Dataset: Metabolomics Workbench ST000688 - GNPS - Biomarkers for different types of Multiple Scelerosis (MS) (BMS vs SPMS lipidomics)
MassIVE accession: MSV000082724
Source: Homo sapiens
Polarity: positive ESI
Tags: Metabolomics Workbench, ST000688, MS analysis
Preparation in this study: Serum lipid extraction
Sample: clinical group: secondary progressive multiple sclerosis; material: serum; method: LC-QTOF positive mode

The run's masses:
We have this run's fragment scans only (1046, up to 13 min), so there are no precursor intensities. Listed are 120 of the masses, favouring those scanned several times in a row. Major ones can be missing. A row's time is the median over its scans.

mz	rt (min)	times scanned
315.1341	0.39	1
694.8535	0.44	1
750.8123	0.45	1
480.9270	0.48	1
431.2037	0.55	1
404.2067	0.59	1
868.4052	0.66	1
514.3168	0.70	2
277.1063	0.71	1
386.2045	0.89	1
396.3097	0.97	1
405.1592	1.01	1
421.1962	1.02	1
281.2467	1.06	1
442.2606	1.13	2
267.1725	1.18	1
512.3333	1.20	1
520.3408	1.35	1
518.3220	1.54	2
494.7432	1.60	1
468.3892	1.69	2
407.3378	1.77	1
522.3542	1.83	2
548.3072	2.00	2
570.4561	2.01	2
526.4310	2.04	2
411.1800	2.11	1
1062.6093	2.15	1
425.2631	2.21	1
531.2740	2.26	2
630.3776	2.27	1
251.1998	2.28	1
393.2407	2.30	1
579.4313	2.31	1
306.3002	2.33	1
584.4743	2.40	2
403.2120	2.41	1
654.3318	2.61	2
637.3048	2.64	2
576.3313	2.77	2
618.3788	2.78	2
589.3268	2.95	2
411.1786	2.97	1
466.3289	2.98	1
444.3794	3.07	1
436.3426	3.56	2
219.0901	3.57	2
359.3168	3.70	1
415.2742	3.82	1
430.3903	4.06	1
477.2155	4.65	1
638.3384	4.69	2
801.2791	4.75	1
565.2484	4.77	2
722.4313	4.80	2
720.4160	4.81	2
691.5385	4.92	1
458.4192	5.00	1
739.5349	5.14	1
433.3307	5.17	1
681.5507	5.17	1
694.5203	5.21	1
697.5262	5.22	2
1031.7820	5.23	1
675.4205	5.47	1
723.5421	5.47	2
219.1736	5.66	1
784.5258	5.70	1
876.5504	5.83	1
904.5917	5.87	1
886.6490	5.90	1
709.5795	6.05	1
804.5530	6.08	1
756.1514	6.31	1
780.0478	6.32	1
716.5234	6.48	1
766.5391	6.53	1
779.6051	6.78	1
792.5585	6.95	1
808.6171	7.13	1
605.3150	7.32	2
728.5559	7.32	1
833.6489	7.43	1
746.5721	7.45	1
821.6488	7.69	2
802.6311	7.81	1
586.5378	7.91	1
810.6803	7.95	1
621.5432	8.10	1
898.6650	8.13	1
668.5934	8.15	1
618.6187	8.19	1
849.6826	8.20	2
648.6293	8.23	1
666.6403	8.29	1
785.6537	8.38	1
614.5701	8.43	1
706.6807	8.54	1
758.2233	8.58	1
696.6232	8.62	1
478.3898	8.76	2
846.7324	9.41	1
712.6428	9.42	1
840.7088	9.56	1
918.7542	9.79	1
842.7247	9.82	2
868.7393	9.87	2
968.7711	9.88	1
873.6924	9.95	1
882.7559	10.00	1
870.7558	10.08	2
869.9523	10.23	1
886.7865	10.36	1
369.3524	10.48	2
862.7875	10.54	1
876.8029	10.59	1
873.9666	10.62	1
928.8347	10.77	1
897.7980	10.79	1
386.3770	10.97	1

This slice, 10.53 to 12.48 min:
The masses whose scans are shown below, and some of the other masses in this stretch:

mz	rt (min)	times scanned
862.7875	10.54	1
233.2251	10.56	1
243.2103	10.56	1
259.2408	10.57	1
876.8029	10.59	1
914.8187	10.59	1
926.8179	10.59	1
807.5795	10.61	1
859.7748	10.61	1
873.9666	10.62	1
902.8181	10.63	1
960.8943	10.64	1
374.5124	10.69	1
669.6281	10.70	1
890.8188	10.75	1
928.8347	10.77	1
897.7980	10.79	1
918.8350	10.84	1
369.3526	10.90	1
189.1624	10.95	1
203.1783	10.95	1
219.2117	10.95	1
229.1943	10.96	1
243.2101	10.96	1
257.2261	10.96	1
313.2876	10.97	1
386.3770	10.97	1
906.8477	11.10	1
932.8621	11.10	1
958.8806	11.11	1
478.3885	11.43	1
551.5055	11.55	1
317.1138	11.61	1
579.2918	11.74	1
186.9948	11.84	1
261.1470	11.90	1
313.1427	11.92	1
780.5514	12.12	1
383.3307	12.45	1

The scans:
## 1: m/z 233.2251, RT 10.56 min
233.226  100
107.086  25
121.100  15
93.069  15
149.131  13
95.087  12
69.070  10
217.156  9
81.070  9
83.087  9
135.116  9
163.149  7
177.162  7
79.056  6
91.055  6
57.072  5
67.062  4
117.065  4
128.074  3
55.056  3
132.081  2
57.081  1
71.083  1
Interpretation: The ion is C17H29+. This scan alone may not settle the call. Confidence 0.98.
Peaks:
  m/z 69.070 C5H9+ (C12H20 lost)
  m/z 81.070 C6H9+ (C11H20 lost)
  m/z 91.055 C7H7+ (C10H22 lost)
  m/z 93.069 C7H9+ (C10H20 lost)
  m/z 95.087 C7H11+ (C10H18 lost)
  m/z 107.086 C8H11+ (C9H18 lost)
  m/z 135.116 C10H15+ (C7H14 lost)
  m/z 163.149 C12H19+ (C5H10 lost)
  m/z 233.226 C17H29+ precursor

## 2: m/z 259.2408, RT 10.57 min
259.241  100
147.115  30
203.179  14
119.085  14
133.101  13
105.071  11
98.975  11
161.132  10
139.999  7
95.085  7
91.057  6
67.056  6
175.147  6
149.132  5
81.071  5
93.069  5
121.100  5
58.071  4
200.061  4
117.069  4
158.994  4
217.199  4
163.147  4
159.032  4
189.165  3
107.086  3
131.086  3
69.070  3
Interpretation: The ion is C19H31+. Confidence 0.95.
Peaks:
  m/z 69.070 C5H9+ (C14H22 lost)
  m/z 81.071 C6H9+ (C13H22 lost)
  m/z 93.069 C7H9+ (C12H22 lost)
  m/z 95.085 C7H11+ (C12H20 lost)
  m/z 105.071 C8H9+ (C11H22 lost)
  m/z 107.086 C8H11+ (C11H20 lost)
  m/z 117.069 C9H9+ (C10H22 lost)
  m/z 119.085 C9H11+ (C10H20 lost)
  m/z 121.100 C9H13+ (C10H18 lost)
  m/z 131.086 C10H11+ (C9H20 lost)
  m/z 133.101 C10H13+ (C9H18 lost)
  m/z 149.132 C11H17+ (C8H14 lost)
  m/z 161.132 C12H17+ (C7H14 lost)
  m/z 163.147 C12H19+ (C7H12 lost)
  m/z 175.147 C13H19+ (C6H12 lost)
  m/z 189.165 C14H21+ (C5H10 lost)
  m/z 203.179 C15H23+ (C4H8 lost)
  m/z 259.241 C19H31+ precursor

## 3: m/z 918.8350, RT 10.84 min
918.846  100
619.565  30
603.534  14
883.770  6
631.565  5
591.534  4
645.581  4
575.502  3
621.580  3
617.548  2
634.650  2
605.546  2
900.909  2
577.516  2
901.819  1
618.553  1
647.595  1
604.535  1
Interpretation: Ion formula probably C58H110NO6+.

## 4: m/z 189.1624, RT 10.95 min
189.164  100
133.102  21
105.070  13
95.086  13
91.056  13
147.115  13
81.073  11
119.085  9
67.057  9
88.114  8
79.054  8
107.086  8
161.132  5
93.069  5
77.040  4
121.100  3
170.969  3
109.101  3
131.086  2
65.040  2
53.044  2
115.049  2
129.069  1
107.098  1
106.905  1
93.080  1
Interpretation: The ion is C14H21+. Confidence 1.00.
Peaks:
  m/z 79.054 C6H7+ (C8H14 lost)
  m/z 93.069 C7H9+ (C7H12 lost)
  m/z 95.086 C7H11+ (C7H10 lost)
  m/z 105.070 C8H9+ (C6H12 lost)
  m/z 107.086 C8H11+ (C6H10 lost)
  m/z 109.101 C8H13+ (C6H8 lost)
  m/z 119.085 C9H11+ (C5H10 lost)
  m/z 121.100 C9H13+ (C5H8 lost)
  m/z 131.086 C10H11+ (C4H10 lost)
  m/z 133.102 C10H13+ (C4H8 lost)
  m/z 161.132 C12H17+ (C2H4 lost)
  m/z 189.164 C14H21+ precursor

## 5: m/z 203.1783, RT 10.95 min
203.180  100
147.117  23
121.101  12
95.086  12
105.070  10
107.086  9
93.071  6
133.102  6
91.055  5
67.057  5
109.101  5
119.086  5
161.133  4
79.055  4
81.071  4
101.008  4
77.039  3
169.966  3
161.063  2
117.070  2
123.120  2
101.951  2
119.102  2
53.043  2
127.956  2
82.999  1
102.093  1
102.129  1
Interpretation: The ion is C15H23+. Confidence 0.92.
Peaks:
  m/z 77.039 C6H5+ (C9H18 lost)
  m/z 79.055 C6H7+ (C9H16 lost)
  m/z 81.071 C6H9+ (C9H14 lost)
  m/z 91.055 C7H7+ (C8H16 lost)
  m/z 93.071 C7H9+ (C8H14 lost)
  m/z 95.086 C7H11+ (C8H12 lost)
  m/z 105.070 C8H9+ (C7H14 lost)
  m/z 107.086 C8H11+ (C7H12 lost)
  m/z 109.101 C8H13+ (C7H10 lost)
  m/z 117.070 C9H9+ (C6H14 lost)
  m/z 119.086 C9H11+ (C6H12 lost)
  m/z 121.101 C9H13+ (C6H10 lost)
  m/z 133.102 C10H13+ (C5H10 lost)
  m/z 147.117 C11H15+ (C4H8 lost)
  m/z 161.133 C12H17+ (C3H6 lost)
  m/z 203.180 C15H23+ precursor

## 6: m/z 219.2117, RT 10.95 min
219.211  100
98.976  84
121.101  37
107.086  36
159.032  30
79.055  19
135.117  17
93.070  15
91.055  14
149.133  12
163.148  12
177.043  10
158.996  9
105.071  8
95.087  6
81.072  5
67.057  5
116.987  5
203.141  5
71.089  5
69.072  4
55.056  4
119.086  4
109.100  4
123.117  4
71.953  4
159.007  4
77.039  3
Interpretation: Ion formula probably C16H27+. Confidence 0.71.
Peaks:
  m/z 77.039 C6H5+ (C10H22 lost)
  m/z 79.055 C6H7+ (C10H20 lost)
  m/z 91.055 C7H7+ (C9H20 lost)
  m/z 93.070 C7H9+ (C9H18 lost)
  m/z 95.087 C7H11+ (C9H16 lost)
  m/z 105.071 C8H9+ (C8H18 lost)
  m/z 107.086 C8H11+ (C8H16 lost)
  m/z 109.100 C8H13+ (C8H14 lost)
  m/z 119.086 C9H11+ (C7H16 lost)
  m/z 121.101 C9H13+ (C7H14 lost)
  m/z 123.117 C9H15+ (C7H12 lost)
  m/z 135.117 C10H15+ (C6H12 lost)
  m/z 149.133 C11H17+ (C5H10 lost)
  m/z 163.148 C12H19+ (C4H8 lost)
  m/z 219.211 C16H27+ precursor

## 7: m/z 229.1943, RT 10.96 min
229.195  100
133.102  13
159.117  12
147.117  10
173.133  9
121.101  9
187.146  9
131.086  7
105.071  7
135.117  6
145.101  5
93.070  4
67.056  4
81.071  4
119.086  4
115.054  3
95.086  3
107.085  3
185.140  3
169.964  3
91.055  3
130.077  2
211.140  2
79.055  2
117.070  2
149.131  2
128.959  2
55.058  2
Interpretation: The ion is C17H25+. Confidence 0.99.
Peaks:
  m/z 67.056 C5H7+ (C12H18 lost)
  m/z 79.055 C6H7+ (C11H18 lost)
  m/z 81.071 C6H9+ (C11H16 lost)
  m/z 91.055 C7H7+ (C10H18 lost)
  m/z 93.070 C7H9+ (C10H16 lost)
  m/z 95.086 C7H11+ (C10H14 lost)
  m/z 107.085 C8H11+ (C9H14 lost)
  m/z 115.054 C9H7+ (C8H18 lost)
  m/z 117.070 C9H9+ (C8H16 lost)
  m/z 119.086 C9H11+ (C8H14 lost)
  m/z 121.101 C9H13+ (C8H12 lost)
  m/z 131.086 C10H11+ (C7H14 lost)
  m/z 133.102 C10H13+ (C7H12 lost)
  m/z 135.117 C10H15+ (C7H10 lost)
  m/z 145.101 C11H13+ (C6H12 lost)
  m/z 147.117 C11H15+ (C6H10 lost)
  m/z 149.131 C11H17+ (C6H8 lost)
  m/z 159.117 C12H15+ (C5H10 lost)
  m/z 173.133 C13H17+ (C4H8 lost)
  m/z 229.195 C17H25+ precursor

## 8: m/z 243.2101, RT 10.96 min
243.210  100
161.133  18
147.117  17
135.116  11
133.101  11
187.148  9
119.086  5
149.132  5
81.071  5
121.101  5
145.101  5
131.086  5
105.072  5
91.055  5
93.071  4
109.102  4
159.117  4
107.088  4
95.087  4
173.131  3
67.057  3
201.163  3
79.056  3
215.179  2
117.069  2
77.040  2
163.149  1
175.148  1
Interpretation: The ion is C18H27+. Confidence 1.00.
Peaks:
  m/z 77.040 C6H5+ (C12H22 lost)
  m/z 91.055 C7H7+ (C11H20 lost)
  m/z 95.087 C7H11+ (C11H16 lost)
  m/z 109.102 C8H13+ (C10H14 lost)
  m/z 117.069 C9H9+ (C9H18 lost)
  m/z 119.086 C9H11+ (C9H16 lost)
  m/z 121.101 C9H13+ (C9H14 lost)
  m/z 131.086 C10H11+ (C8H16 lost)
  m/z 133.101 C10H13+ (C8H14 lost)
  m/z 135.116 C10H15+ (C8H12 lost)
  m/z 145.101 C11H13+ (C7H14 lost)
  m/z 147.117 C11H15+ (C7H12 lost)
  m/z 149.132 C11H17+ (C7H10 lost)
  m/z 159.117 C12H15+ (C6H12 lost)
  m/z 161.133 C12H17+ (C6H10 lost)
  m/z 163.149 C12H19+ (C6H8 lost)
  m/z 173.131 C13H17+ (C5H10 lost)
  m/z 175.148 C13H19+ (C5H8 lost)
  m/z 187.148 C14H19+ (C4H8 lost)
  m/z 201.163 C15H21+ (C3H6 lost)
  m/z 215.179 C16H23+ (C2H4 lost)
  m/z 243.210 C18H27+ precursor

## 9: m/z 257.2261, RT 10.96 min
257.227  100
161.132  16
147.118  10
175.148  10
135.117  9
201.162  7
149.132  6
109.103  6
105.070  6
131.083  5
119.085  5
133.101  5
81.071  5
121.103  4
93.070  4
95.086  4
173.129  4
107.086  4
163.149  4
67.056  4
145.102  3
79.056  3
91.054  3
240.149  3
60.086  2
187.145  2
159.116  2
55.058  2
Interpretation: The ion is C19H29+. Confidence 1.00.
Structure candidates, most likely first:
  Androstenol, CC12C=CCC1C1CCC3CC(O)CCC3(C)C1CC2 as [M+H-H2O]+ (0.41)
  (5alpha)-androstan-17-one, CC12CCC3C(CCC4CCCCC43C)C1CCC2=O as [M+H-H2O]+ (0.05)
  CC12CCCC=C1CCC1=C2CCC2(C)CCCC12 as [M+H]+ (in silico) (0.04)
  not listed (0.50)
Peaks:
  m/z 91.054 C7H7+ (C12H22 lost)
  m/z 93.070 C7H9+ (C12H20 lost)
  m/z 95.086 C7H11+ (C12H18 lost)
  m/z 105.070 C8H9+ (C11H20 lost)
  m/z 107.086 C8H11+ (C11H18 lost)
  m/z 119.085 C9H11+ (C10H18 lost)
  m/z 133.101 C10H13+ (C9H16 lost)
  m/z 135.117 C10H15+ (C9H14 lost)
  m/z 145.102 C11H13+ (C8H16 lost)
  m/z 147.118 C11H15+ (C8H14 lost)
  m/z 149.132 C11H17+ (C8H12 lost)
  m/z 159.116 C12H15+ (C7H14 lost)
  m/z 161.132 C12H17+ (C7H12 lost)
  m/z 163.149 C12H19+ (C7H10 lost)
  m/z 175.148 C13H19+ (C6H10 lost)
  m/z 201.162 C15H21+ (C4H8 lost)
  m/z 257.227 C19H29+ precursor

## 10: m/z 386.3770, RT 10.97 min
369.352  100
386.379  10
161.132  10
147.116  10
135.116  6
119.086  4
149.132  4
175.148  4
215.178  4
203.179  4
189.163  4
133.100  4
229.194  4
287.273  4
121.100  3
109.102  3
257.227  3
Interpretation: The ion is C27H48N+. Confidence 1.00. Likely class: Steroids and steroid derivatives.
Peaks:
  m/z 119.086 C9H11+
  m/z 135.116 C10H15+
  m/z 147.116 C11H15+
  m/z 149.132 C11H17+
  m/z 161.132 C12H17+
  m/z 175.148 C13H19+
  m/z 369.352 C27H45+ (NH3 lost)
  m/z 386.379 C27H48N+ precursor

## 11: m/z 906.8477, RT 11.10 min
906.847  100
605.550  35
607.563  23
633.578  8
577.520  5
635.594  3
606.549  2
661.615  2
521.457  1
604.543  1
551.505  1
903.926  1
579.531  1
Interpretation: Level 3: TG 54:1 | C57H108O6 | [M+NH4]+.
Peaks:
  m/z 577.520 C37H69O4+
  m/z 605.550 C39H73O4+
  m/z 606.549 C38H72NO4+
  m/z 607.563 C39H75O4+
  m/z 633.578 C41H77O4+
  m/z 635.594 C41H79O4+
  m/z 661.615 C43H81O4+
  m/z 906.847 C57H112NO6+ precursor

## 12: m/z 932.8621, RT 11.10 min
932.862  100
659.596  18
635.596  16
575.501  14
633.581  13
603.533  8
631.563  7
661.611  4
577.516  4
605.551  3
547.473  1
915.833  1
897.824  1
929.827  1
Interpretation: Lipid: TG 56:2 (C59H110O6, [M+NH4]+). Sum composition; the individual chains are not resolved.
Peaks:
  m/z 547.473 C35H63O4+
  m/z 575.501 C37H67O4+
  m/z 577.516 C37H69O4+
  m/z 603.533 C39H71O4+
  m/z 605.551 C39H73O4+
  m/z 631.563 C41H75O4+
  m/z 633.581 C41H77O4+
  m/z 635.596 C41H79O4+
  m/z 659.596 C43H79O4+
  m/z 661.611 C43H81O4+
  m/z 915.833 C59H111O6+ (NH3 lost)
  m/z 932.862 C59H114NO6+ precursor

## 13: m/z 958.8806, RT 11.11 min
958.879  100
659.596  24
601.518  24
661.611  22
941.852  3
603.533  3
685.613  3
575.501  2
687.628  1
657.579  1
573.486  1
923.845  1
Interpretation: triacylglycerol; TG 58:3; C61H112O6; [M+NH4]+.
Peaks:
  m/z 573.486 C37H65O4+
  m/z 575.501 C37H67O4+
  m/z 601.518 C39H69O4+
  m/z 603.533 C39H71O4+
  m/z 657.579 C43H77O4+
  m/z 659.596 C43H79O4+
  m/z 661.611 C43H81O4+
  m/z 685.613 C45H81O4+
  m/z 687.628 C45H83O4+
  m/z 923.845 C61H111O5+ (H2O + NH3 lost)
  m/z 941.852 C61H113O6+ (NH3 lost)
  m/z 958.879 C61H116NO6+ precursor

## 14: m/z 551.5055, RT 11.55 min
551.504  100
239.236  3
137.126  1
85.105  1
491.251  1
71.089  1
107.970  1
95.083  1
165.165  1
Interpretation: Ion formula probably C35H67O4+.

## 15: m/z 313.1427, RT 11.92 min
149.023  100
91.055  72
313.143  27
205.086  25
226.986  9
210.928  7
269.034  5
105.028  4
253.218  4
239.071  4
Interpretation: [M+H]+ of C19H20O4; probably Benzyl butyl phthalate, CCCCOC(=O)c1ccccc1C(=O)OCc1ccccc1 or a near isomer. Confidence 0.80. Likely class: Benzene and substituted derivatives.
Structure candidates for C19H20O4 [M+H]+, most likely first:
  Benzyl butyl phthalate, CCCCOC(=O)c1ccccc1C(=O)OCc1ccccc1 (0.44)
  not listed (0.56)
Peaks:
  m/z 91.055 C7H7+
  m/z 149.023 C8H5O3+ (C11H16O lost)
  m/z 205.086 C12H13O3+ (C7H8O lost)
  m/z 313.143 C19H21O4+ precursor

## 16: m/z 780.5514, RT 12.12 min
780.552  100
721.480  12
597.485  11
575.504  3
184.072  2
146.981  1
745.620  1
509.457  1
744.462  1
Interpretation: Ion formula probably C42H80NNaO8P+. The call may need more than this one scan. Confidence 0.67.
Peaks:
  m/z 146.981 C2H5NaO4P+
  m/z 721.480 C39H71NaO8P+ (C3H9N lost)
  m/z 780.552 C42H80NNaO8P+ precursor

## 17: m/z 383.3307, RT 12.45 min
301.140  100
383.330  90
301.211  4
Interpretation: Ion formula probably C27H43O+. The call may need more than this one scan. Some main peaks are unassigned, so the spectrum may be mixed.

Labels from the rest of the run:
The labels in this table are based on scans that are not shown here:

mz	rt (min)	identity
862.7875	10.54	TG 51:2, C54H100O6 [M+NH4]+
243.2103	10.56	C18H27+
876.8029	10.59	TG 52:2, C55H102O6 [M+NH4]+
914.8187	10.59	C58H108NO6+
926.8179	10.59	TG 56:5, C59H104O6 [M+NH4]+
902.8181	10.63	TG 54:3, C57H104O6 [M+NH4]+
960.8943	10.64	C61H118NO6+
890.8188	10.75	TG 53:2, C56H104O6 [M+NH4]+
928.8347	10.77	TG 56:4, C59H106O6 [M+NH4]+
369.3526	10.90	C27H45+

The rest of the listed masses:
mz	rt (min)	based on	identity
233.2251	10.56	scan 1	probably C17H29+
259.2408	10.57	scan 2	C19H31+
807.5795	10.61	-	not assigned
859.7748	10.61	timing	probably [M+H]+ of the molecule that gives 876.8029 (TG 52:2)
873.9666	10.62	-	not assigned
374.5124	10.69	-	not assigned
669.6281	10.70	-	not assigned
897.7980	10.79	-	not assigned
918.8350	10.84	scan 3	perhaps an isotope peak of C58H110NO6+
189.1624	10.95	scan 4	C14H21+
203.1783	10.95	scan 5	C15H23+
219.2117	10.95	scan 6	tentatively C16H27+
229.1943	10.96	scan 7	C17H25+
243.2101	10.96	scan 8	C18H27+
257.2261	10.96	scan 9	C19H29+
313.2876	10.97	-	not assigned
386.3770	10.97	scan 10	C27H48N+
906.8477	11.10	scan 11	TG 54:1, C57H108O6 [M+NH4]+
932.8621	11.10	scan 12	TG 56:2, C59H110O6 [M+NH4]+
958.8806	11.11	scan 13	TG 58:3, C61H112O6 [M+NH4]+
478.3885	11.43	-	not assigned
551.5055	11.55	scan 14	tentatively C35H67O4+
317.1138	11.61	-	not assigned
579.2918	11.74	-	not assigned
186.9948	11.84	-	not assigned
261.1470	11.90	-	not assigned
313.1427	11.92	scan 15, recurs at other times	likely Benzyl butyl phthalate or an isomer, C19H20O4 [M+H]+, usually a lab contaminant (perhaps background, or a peak's tail)
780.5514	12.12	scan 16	tentatively C42H80NNaO8P+
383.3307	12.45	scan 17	tentatively C27H43O+ (the spectrum may be mixed)

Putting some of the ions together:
- At 10.59 min, 2 masses probably come from one molecule, TG 52:2 (C55H102O6): 876.8029 [M+NH4]+ and 859.7748 [M+H]+.